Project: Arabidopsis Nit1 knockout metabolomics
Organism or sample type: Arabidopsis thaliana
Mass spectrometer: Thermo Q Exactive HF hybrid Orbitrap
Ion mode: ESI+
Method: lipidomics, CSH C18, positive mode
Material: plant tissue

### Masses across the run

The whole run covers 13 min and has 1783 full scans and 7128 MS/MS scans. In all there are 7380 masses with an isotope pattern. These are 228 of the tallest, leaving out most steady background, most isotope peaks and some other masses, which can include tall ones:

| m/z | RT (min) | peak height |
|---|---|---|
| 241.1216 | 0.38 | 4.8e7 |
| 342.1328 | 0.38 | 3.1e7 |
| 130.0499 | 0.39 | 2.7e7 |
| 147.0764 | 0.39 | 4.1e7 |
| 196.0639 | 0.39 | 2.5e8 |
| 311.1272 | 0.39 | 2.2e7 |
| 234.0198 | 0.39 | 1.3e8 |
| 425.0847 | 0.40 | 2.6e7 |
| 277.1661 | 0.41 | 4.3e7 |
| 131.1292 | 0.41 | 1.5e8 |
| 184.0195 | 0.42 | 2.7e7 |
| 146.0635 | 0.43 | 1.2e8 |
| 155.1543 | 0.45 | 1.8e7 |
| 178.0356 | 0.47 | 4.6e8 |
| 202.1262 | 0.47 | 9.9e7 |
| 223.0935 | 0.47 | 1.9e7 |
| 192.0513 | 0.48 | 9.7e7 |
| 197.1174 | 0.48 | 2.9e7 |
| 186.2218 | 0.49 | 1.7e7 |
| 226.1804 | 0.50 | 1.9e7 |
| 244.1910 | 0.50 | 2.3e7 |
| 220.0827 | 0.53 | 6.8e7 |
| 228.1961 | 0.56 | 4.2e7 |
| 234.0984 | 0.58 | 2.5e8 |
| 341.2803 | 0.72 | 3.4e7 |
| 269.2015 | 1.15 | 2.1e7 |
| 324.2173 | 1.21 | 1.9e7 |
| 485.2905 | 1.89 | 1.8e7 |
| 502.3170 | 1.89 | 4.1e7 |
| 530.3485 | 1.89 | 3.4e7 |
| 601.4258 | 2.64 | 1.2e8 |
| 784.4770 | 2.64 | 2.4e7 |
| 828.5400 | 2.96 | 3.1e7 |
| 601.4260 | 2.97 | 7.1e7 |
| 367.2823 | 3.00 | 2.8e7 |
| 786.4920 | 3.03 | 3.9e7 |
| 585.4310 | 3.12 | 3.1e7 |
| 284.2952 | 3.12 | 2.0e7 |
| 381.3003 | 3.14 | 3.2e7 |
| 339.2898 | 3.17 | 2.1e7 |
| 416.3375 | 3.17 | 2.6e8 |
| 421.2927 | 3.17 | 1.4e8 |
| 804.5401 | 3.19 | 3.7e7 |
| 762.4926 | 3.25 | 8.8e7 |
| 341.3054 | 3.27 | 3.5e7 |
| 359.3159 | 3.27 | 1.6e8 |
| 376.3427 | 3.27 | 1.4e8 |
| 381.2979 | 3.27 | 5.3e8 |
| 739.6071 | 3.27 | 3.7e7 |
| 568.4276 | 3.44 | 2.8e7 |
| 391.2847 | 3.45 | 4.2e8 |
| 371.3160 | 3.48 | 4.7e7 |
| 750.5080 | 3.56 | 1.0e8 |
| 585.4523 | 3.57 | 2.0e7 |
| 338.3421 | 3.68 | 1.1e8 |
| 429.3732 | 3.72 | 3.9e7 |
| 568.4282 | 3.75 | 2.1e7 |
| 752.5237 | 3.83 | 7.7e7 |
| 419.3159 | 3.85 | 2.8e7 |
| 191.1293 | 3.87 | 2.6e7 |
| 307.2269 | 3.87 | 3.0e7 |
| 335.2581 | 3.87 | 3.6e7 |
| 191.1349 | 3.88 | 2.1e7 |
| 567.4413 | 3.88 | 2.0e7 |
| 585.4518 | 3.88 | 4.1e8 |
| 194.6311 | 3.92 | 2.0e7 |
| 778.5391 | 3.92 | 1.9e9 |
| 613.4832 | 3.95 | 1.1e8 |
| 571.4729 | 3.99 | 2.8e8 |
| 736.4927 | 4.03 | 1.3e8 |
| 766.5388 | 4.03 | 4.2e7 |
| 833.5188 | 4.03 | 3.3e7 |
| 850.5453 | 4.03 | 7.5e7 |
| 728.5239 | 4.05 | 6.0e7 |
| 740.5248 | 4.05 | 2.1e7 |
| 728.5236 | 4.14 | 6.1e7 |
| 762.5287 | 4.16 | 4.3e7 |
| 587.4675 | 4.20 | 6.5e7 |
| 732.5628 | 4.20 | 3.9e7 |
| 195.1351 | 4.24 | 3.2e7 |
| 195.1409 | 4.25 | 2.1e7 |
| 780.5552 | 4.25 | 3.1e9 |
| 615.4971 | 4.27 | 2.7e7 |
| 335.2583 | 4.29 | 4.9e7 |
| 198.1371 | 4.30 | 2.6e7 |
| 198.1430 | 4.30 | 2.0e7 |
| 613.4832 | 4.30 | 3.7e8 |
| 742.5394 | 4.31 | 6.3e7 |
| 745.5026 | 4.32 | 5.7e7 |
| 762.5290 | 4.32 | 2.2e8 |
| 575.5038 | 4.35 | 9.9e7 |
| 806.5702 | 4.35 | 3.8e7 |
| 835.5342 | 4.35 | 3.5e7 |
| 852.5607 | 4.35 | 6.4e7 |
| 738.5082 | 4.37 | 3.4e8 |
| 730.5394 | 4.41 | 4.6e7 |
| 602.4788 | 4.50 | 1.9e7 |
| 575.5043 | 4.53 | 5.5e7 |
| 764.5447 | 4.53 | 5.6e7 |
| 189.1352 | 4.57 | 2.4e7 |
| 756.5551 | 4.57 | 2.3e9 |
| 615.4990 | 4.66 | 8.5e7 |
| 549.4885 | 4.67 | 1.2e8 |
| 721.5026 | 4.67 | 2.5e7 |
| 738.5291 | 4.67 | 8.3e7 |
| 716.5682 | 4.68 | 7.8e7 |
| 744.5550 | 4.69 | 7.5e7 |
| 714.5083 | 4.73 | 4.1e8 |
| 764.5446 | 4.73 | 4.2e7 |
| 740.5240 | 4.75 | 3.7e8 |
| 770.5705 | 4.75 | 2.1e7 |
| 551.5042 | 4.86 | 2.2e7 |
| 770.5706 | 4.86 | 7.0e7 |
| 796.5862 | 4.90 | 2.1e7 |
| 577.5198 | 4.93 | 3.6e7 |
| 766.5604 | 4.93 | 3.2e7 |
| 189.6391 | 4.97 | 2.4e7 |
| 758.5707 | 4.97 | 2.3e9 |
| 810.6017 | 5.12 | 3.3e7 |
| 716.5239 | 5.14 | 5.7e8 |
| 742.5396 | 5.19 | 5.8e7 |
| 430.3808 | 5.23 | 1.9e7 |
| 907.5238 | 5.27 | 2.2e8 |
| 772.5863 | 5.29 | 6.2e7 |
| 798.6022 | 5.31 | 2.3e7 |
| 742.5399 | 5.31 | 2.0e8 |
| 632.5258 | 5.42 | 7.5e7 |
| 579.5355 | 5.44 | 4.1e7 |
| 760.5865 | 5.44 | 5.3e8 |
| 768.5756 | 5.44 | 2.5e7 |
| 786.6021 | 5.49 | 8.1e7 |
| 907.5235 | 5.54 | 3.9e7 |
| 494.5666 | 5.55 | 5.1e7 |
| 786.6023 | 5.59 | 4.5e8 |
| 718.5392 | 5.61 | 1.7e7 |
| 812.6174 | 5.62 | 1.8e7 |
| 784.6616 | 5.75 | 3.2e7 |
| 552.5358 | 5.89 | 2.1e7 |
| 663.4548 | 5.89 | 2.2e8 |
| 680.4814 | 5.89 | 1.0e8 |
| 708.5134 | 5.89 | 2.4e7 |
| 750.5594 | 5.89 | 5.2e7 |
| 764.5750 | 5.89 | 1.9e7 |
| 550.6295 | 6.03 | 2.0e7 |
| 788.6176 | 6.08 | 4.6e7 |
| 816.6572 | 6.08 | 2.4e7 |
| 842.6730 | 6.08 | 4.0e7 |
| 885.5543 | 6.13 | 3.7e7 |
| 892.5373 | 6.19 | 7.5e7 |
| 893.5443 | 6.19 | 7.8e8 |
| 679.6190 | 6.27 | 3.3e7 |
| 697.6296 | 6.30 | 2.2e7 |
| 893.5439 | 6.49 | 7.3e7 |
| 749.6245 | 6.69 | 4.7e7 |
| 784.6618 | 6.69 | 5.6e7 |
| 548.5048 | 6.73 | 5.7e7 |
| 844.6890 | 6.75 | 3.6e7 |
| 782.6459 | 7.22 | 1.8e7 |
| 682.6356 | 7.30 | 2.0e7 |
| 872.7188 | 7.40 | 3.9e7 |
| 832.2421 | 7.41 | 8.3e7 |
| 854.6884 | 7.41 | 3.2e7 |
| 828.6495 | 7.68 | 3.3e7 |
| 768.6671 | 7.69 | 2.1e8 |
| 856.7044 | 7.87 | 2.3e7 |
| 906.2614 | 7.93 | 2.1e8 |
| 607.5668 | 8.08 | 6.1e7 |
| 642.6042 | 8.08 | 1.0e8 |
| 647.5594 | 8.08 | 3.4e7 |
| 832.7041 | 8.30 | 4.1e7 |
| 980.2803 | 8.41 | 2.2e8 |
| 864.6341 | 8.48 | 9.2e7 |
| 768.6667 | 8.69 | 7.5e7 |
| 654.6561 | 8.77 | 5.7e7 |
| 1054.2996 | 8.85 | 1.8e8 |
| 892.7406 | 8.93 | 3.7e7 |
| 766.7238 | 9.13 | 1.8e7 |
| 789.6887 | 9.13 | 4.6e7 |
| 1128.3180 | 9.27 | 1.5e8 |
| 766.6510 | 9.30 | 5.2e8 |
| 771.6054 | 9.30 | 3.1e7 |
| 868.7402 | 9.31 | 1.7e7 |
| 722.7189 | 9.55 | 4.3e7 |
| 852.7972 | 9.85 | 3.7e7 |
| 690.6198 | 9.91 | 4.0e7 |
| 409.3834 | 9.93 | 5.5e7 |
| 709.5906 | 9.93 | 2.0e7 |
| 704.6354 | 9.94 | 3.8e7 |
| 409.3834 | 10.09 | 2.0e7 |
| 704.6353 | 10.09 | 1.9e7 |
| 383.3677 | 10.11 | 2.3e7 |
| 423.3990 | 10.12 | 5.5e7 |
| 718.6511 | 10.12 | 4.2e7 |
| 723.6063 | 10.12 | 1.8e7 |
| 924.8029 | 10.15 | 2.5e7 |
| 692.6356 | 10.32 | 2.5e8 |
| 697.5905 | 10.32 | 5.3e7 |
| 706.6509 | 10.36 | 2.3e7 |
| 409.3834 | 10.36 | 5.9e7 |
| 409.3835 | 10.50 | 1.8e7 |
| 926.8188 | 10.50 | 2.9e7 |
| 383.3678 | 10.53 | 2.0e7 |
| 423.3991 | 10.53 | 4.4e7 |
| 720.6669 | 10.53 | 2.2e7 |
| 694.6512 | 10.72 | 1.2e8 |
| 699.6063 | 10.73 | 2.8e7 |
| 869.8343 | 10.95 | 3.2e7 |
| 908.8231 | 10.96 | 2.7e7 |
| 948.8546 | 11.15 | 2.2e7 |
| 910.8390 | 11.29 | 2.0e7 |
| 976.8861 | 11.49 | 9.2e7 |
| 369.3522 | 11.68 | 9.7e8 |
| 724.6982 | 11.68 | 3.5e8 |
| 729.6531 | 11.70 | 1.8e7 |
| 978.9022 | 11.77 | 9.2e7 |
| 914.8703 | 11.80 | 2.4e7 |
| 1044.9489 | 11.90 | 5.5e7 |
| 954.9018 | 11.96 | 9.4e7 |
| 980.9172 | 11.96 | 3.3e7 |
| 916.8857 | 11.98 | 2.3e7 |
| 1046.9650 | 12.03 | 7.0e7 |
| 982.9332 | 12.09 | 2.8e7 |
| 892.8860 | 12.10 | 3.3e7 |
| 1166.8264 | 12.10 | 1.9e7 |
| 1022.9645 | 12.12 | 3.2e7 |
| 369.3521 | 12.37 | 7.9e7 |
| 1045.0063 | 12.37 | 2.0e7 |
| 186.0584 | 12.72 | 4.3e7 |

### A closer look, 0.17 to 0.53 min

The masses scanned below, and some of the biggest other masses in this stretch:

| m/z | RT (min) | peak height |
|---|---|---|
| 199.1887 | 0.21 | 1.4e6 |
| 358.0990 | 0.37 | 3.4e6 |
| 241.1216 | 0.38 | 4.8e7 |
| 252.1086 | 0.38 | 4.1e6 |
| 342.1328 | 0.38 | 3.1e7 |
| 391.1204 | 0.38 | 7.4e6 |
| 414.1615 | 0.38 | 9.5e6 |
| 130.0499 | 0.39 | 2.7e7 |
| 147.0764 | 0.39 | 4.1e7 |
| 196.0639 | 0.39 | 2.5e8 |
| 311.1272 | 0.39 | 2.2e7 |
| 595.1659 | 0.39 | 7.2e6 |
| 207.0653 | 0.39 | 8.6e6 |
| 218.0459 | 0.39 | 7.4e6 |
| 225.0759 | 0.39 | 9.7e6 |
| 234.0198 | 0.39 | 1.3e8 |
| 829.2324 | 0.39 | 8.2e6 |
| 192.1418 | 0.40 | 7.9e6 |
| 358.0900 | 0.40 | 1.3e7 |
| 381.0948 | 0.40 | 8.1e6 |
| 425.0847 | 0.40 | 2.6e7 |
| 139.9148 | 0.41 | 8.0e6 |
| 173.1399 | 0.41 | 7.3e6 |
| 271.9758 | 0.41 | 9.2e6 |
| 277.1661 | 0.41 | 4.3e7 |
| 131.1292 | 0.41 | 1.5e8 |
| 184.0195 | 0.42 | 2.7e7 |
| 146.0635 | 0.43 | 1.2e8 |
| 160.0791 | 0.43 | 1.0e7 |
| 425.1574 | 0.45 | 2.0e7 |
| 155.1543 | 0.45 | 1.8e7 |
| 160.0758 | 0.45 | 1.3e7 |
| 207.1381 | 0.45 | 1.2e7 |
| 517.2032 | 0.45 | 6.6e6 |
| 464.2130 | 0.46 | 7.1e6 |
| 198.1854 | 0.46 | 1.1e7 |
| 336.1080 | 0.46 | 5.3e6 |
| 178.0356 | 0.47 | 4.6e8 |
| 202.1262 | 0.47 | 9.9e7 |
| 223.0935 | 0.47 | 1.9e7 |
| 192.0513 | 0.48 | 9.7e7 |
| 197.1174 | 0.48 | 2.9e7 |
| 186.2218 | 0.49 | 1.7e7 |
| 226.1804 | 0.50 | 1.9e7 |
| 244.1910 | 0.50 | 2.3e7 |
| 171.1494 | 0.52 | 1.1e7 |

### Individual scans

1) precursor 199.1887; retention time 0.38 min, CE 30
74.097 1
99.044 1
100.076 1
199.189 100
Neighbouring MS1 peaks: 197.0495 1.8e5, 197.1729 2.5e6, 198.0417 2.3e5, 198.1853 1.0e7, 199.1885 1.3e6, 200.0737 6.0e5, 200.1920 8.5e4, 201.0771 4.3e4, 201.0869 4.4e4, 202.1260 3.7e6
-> Ion formula C12H24NO+; adduct and structure open. The selected precursor is its M+1 isotope peak. Estimated probability 0.93.

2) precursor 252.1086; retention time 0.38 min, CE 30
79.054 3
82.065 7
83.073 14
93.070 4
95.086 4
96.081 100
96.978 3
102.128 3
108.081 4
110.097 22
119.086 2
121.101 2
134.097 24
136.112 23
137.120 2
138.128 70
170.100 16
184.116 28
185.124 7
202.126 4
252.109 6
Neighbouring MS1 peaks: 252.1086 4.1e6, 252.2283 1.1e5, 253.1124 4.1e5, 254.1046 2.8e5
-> Small ions: 82.065 C5H8N+. Formula candidates: C10H22NO2S2+, score 0.33; C9H18NO7+, score 0.10.

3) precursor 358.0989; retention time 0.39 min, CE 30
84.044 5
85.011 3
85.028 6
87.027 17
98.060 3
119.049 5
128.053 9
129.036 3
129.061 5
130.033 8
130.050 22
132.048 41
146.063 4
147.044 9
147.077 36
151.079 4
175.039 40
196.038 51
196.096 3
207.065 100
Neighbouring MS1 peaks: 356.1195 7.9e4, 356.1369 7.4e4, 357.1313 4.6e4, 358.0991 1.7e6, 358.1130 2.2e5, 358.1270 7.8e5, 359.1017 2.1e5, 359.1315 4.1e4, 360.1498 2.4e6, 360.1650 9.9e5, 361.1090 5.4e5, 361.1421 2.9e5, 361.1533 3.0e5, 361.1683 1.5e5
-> Small ions: 147.077 C5H11N2O3+, 130.050 C5H8NO3+, 85.028 C4H5O2+. Formula candidates: C14H21N3O4PS+, score 0.14.

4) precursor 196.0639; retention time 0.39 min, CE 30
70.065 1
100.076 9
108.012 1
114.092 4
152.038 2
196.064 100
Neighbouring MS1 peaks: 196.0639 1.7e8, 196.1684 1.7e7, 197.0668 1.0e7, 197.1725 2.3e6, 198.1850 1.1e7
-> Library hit: MES; C6H13NO4S; [M+H]+; O=S(=O)(O)CCN1CCOCC1. (Oxazinanes)

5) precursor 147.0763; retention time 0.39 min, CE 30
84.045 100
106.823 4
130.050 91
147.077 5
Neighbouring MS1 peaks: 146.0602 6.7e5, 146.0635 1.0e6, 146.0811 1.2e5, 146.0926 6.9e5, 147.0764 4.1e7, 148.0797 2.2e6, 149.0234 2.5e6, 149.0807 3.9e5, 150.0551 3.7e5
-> Neutral losses: NH3 to 130.050. Likely Glutamine, NC(=O)CCC(N)C(=O)O (C5H10N2O3, [M+H]+). Estimated probability 0.89.
Candidates for C5H10N2O3 [M+H]+, with the chance of each:
  Glutamine, NC(=O)CCC(N)C(=O)O 0.89
  something else 0.11

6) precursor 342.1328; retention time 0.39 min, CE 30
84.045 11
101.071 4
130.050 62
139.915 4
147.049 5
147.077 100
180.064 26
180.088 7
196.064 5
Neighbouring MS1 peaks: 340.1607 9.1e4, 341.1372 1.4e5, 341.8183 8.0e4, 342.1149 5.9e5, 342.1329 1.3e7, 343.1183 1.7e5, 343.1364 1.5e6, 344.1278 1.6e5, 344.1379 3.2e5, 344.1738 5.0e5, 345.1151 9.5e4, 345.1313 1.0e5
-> Small ions: 147.077 C5H11N2O3+, 130.050 C5H8NO3+, 84.045 C4H6NO+. Formula candidates: C13H21N5O4P+, score 0.30.

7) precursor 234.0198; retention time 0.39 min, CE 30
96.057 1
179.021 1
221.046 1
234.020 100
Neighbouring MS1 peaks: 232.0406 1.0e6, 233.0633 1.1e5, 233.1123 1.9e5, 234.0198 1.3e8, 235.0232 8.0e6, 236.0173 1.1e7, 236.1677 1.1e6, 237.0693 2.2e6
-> Appears at about the same time as scan 4, and the two masses fit one molecule, C6H13NO4S, as [M+H]+ there and [M+K]+ here. So this ion is probably C6H13KNO4S+.

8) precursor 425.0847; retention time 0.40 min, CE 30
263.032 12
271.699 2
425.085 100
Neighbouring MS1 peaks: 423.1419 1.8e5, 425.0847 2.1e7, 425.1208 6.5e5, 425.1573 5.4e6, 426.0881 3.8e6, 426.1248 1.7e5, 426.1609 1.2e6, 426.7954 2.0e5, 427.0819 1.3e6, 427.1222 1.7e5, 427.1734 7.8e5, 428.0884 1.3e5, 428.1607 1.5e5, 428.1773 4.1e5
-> Neutral losses: C6H10O5 to 263.032. C20H18NaO9+; most likely C20H18O9 as [M+Na]+. No structure assigned. A better scan would help confirm this. Estimated probability 0.75.
Candidates for C20H18O9 [M+Na]+, with the chance of each:
  Alizarin-2-glucopyranoside, O=C1c2ccccc2C(=O)c2c1ccc(OC1OC(CO)C(O)C(O)C1O)c2O 0.26
  O=C1c2cccc(O)c2C(=O)c2c(OC3OC(CO)C(O)C(O)C3O)cccc21 0.03
  something else 0.71

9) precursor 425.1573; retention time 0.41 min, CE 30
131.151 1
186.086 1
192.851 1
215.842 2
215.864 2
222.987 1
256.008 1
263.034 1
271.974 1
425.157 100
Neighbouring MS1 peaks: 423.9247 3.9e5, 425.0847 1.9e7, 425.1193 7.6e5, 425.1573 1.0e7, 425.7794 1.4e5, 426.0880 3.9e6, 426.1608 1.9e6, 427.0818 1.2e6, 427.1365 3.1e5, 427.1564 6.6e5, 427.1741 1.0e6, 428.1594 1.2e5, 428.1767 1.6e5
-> Best ion formula, uncertain: C22H26NaO7+. A better scan would help confirm this. The spectrum may be mixed.

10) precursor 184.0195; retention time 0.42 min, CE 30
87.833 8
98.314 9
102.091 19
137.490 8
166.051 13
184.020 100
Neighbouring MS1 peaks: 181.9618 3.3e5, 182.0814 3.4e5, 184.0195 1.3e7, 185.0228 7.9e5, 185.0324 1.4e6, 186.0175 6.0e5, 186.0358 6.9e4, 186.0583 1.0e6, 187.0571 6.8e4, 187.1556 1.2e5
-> Likely inorganic or metal-containing ion. A better scan would help confirm this. Estimated probability 0.78.

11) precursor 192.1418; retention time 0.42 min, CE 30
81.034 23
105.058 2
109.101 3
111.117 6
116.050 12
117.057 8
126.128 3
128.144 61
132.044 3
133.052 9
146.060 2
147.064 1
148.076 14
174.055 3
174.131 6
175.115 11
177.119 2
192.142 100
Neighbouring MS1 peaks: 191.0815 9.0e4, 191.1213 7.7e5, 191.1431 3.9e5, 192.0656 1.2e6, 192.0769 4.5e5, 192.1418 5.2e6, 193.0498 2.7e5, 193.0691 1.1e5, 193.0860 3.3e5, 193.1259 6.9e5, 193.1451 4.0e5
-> Neutral losses: NH3 to 175.115, H2O to 174.131. Likely 8-aminooctyl-methyl-oxidosulfanium, C[S+]([O-])CCCCCCCCN (C9H21NOS, [M+H]+). Estimated probability 0.71.
Candidates for C9H21NOS [M+H]+, with the chance of each:
  8-aminooctyl-methyl-oxidosulfanium, C[S+]([O-])CCCCCCCCN 0.71
  something else 0.29

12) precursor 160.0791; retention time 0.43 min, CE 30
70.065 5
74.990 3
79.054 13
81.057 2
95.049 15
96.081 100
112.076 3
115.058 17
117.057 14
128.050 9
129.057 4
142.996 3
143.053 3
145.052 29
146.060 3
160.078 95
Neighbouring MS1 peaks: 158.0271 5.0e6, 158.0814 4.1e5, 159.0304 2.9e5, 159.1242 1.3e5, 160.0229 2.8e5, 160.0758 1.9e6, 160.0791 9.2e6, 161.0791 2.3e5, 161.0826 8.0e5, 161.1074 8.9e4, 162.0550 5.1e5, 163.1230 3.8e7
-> Neutral losses: CH3NO to 115.058. Best ion formula, uncertain: C7H14NOS+. This spectrum alone may not be enough to confirm it. Estimated probability 0.83.
Candidates for C7H13NOS [M+H]+, with the chance of each:
  6-methylsulfinylhexanenitrile, C[S+]([O-])CCCCCC#N 0.44
  6-(methylthio)hexanenitrile oxide, CSCCCCCC#[N+][O-] 0.05
  something else 0.51

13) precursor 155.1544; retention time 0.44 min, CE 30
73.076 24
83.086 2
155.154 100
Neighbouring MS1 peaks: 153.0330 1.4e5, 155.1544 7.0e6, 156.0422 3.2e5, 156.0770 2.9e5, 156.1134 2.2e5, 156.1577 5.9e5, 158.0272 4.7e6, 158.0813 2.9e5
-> C9H19N2+; most likely C9H18N2 as [M+H]+. No structure assigned. Estimated probability 0.82. Class: Organonitrogen compounds.

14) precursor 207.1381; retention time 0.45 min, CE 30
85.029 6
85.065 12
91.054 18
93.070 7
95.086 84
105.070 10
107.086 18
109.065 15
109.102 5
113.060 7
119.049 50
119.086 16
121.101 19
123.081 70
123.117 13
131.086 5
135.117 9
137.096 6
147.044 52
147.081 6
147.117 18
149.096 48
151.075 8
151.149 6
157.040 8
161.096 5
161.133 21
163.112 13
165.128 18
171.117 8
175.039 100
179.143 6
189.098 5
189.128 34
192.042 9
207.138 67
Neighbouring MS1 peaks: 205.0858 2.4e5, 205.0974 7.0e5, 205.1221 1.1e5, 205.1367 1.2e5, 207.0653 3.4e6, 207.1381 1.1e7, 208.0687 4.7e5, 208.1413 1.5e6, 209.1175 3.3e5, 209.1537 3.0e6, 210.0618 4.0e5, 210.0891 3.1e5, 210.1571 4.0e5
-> Neutral losses: H2O to 189.128, C2H2O to 165.128, CH2O2 to 161.133, C2H4O2 to 147.117. Ion formula C13H19O2+; adduct and structure open. Estimated probability 1.00.
Candidates for C13H18O2 [M+H]+, with the chance of each:
  4-Oxo-b-ionone, CC(=O)C=CC1=C(C)C(=O)CCC1(C)C 0.08
  3,5,5-trimethyl-4-[(E)-3-oxobut-1-enyl]cyclohex-2-en-1-one, CC(=O)C=CC1C(C)=CC(=O)CC1(C)C 0.05
  something else 0.87

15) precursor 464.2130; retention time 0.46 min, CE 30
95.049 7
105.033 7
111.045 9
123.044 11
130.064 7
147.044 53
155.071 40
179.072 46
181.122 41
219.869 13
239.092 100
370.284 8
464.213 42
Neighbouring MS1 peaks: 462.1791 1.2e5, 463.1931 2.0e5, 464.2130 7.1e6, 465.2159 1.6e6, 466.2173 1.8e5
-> Best ion formula, uncertain: C20H34NO11+. Estimated probability 0.50.

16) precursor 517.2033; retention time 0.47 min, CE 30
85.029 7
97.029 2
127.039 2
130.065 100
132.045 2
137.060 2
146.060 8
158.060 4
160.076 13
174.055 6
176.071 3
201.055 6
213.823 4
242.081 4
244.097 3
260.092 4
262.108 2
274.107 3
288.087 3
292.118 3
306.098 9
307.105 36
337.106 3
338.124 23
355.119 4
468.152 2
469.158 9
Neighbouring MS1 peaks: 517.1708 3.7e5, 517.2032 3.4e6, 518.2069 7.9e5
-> Tentatively O=C(O)Cc1cn(C2OC(CO)C(O)C(O)C2OC2OC(CO)C(O)C(O)C2O)c2ccccc12 or a related isomer (C22H29NO12, [M+NH4]+). Estimated probability 0.68.

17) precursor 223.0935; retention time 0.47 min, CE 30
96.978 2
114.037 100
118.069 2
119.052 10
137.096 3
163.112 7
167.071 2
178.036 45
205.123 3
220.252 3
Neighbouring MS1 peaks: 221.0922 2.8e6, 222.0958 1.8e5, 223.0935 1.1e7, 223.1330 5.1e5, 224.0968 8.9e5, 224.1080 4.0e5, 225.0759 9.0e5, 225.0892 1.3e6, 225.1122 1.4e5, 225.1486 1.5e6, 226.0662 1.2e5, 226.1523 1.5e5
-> Neutral losses: C2H7N to 178.036. C8H19N2OS2+; most likely C8H18N2OS2 as [M+H]+. No structure assigned. Estimated probability 0.75.
Candidates for C8H18N2OS2 [M+H]+, with the chance of each:
  CN(C)C(=S)NCCCC[S+](C)[O-] (in silico) 0.20
  something else 0.80

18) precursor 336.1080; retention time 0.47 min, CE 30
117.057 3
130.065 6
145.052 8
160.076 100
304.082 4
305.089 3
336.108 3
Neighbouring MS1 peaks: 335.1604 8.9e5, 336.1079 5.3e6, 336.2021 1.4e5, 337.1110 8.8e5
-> Neutral losses: C6H8O6 to 160.076. Tentatively COn1cc(CC2(O)C(=O)OC3C(O)COC32O)c2ccccc21 or a related isomer (C16H17NO7, [M+H]+). Estimated probability 0.55.

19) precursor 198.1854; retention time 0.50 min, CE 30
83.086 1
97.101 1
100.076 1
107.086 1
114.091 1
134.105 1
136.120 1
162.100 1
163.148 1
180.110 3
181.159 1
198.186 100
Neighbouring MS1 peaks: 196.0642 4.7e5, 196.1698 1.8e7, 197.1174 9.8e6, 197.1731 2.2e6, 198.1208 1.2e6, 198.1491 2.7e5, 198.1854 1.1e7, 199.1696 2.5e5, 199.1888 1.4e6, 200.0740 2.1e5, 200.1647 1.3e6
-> Neutral losses: NH3 to 181.159, H2O + NH3 to 163.148. Ion formula C12H24NO+; adduct and structure open. A better scan would help confirm this. Estimated probability 0.96.

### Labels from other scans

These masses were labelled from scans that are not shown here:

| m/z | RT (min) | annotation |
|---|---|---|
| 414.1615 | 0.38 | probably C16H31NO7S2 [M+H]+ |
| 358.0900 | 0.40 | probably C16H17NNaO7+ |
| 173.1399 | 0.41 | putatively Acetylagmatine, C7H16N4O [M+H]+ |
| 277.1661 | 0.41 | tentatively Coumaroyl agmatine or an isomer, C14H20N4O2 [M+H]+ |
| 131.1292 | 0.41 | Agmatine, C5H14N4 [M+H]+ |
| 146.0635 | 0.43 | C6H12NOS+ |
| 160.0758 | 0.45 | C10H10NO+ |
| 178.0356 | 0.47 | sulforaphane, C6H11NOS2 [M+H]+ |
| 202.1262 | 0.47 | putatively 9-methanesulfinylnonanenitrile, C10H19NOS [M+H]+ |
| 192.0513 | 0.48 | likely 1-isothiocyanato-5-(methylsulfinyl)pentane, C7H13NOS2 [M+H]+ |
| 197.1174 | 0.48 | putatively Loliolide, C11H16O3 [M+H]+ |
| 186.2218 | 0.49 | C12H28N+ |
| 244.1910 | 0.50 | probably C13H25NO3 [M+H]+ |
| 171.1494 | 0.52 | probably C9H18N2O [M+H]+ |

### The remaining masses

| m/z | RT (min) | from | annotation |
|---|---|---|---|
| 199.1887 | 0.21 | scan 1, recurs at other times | perhaps an isotope peak of C12H24NO+ (perhaps background, or a peak's tail) |
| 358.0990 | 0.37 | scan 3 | unknown |
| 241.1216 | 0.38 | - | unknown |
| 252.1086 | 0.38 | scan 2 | unknown |
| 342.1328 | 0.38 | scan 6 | unknown |
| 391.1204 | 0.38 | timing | probably [2M+H]+ of the molecule that gives 196.0639 (putatively MES), usually a lab contaminant |
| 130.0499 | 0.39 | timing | probably [M+H-NH3]+ of the molecule that gives 147.0764 (likely Glutamine) |
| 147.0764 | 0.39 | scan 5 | likely Glutamine, C5H10N2O3 [M+H]+ |
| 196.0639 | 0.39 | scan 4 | putatively MES, C6H13NO4S [M+H]+, usually a lab contaminant |
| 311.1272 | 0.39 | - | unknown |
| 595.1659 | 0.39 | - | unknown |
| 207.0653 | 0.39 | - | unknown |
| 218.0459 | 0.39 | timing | probably [M+Na]+ of the molecule that gives 196.0639 (putatively MES), usually a lab contaminant |
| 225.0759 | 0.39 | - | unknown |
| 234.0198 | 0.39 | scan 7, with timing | probably [M+K]+ of the molecule that gives 196.0639 (putatively MES), usually a lab contaminant |
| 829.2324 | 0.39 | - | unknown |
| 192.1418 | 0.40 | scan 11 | likely 8-aminooctyl-methyl-oxidosulfanium, C9H21NOS [M+H]+ |
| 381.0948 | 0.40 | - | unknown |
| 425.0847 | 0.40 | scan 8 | probably C20H18O9 [M+Na]+ |
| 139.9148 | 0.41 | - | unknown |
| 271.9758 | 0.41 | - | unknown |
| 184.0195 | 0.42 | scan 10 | probably an inorganic or metal-containing ion |
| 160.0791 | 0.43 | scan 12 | tentatively C7H14NOS+ |
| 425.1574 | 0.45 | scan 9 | tentatively C22H26NaO7+ (the spectrum may be mixed) |
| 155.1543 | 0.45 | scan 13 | probably C9H18N2 [M+H]+ |
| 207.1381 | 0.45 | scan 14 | C13H19O2+ |
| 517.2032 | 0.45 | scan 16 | tentatively O=C(O)Cc1cn(C2OC(CO)C(O)C(O)C2OC2OC(CO)C(O)C(O)C2O)c2ccccc12 or an isomer, C22H29NO12 [M+NH4]+ |
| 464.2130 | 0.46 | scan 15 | tentatively C20H34NO11+ |
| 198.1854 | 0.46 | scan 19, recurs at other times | probably C12H24NO+ (perhaps background, or a peak's tail) |
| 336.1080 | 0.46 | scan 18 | tentatively COn1cc(CC2(O)C(=O)OC3C(O)COC32O)c2ccccc21 or an isomer, C16H17NO7 [M+H]+ |
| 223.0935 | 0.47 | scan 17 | probably C8H18N2OS2 [M+H]+ |
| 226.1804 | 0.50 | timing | probably [M+H-H2O]+ of the molecule that gives 244.1910 (C13H25NO3) |

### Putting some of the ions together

- At 0.39 min, 4 masses probably come from one molecule, putatively MES (C6H13NO4S), usually a lab contaminant: 196.0639 [M+H]+, 218.0459 [M+Na]+, 234.0198 [M+K]+ and 391.1204 [2M+H]+.
- At 0.39 min, 2 masses probably come from one molecule, likely Glutamine (C5H10N2O3): 147.0764 [M+H]+ and 130.0499 [M+H-NH3]+.
- At 0.50 min, 2 masses probably come from one molecule, C13H25NO3: 244.1910 [M+H]+ and 226.1804 [M+H-H2O]+.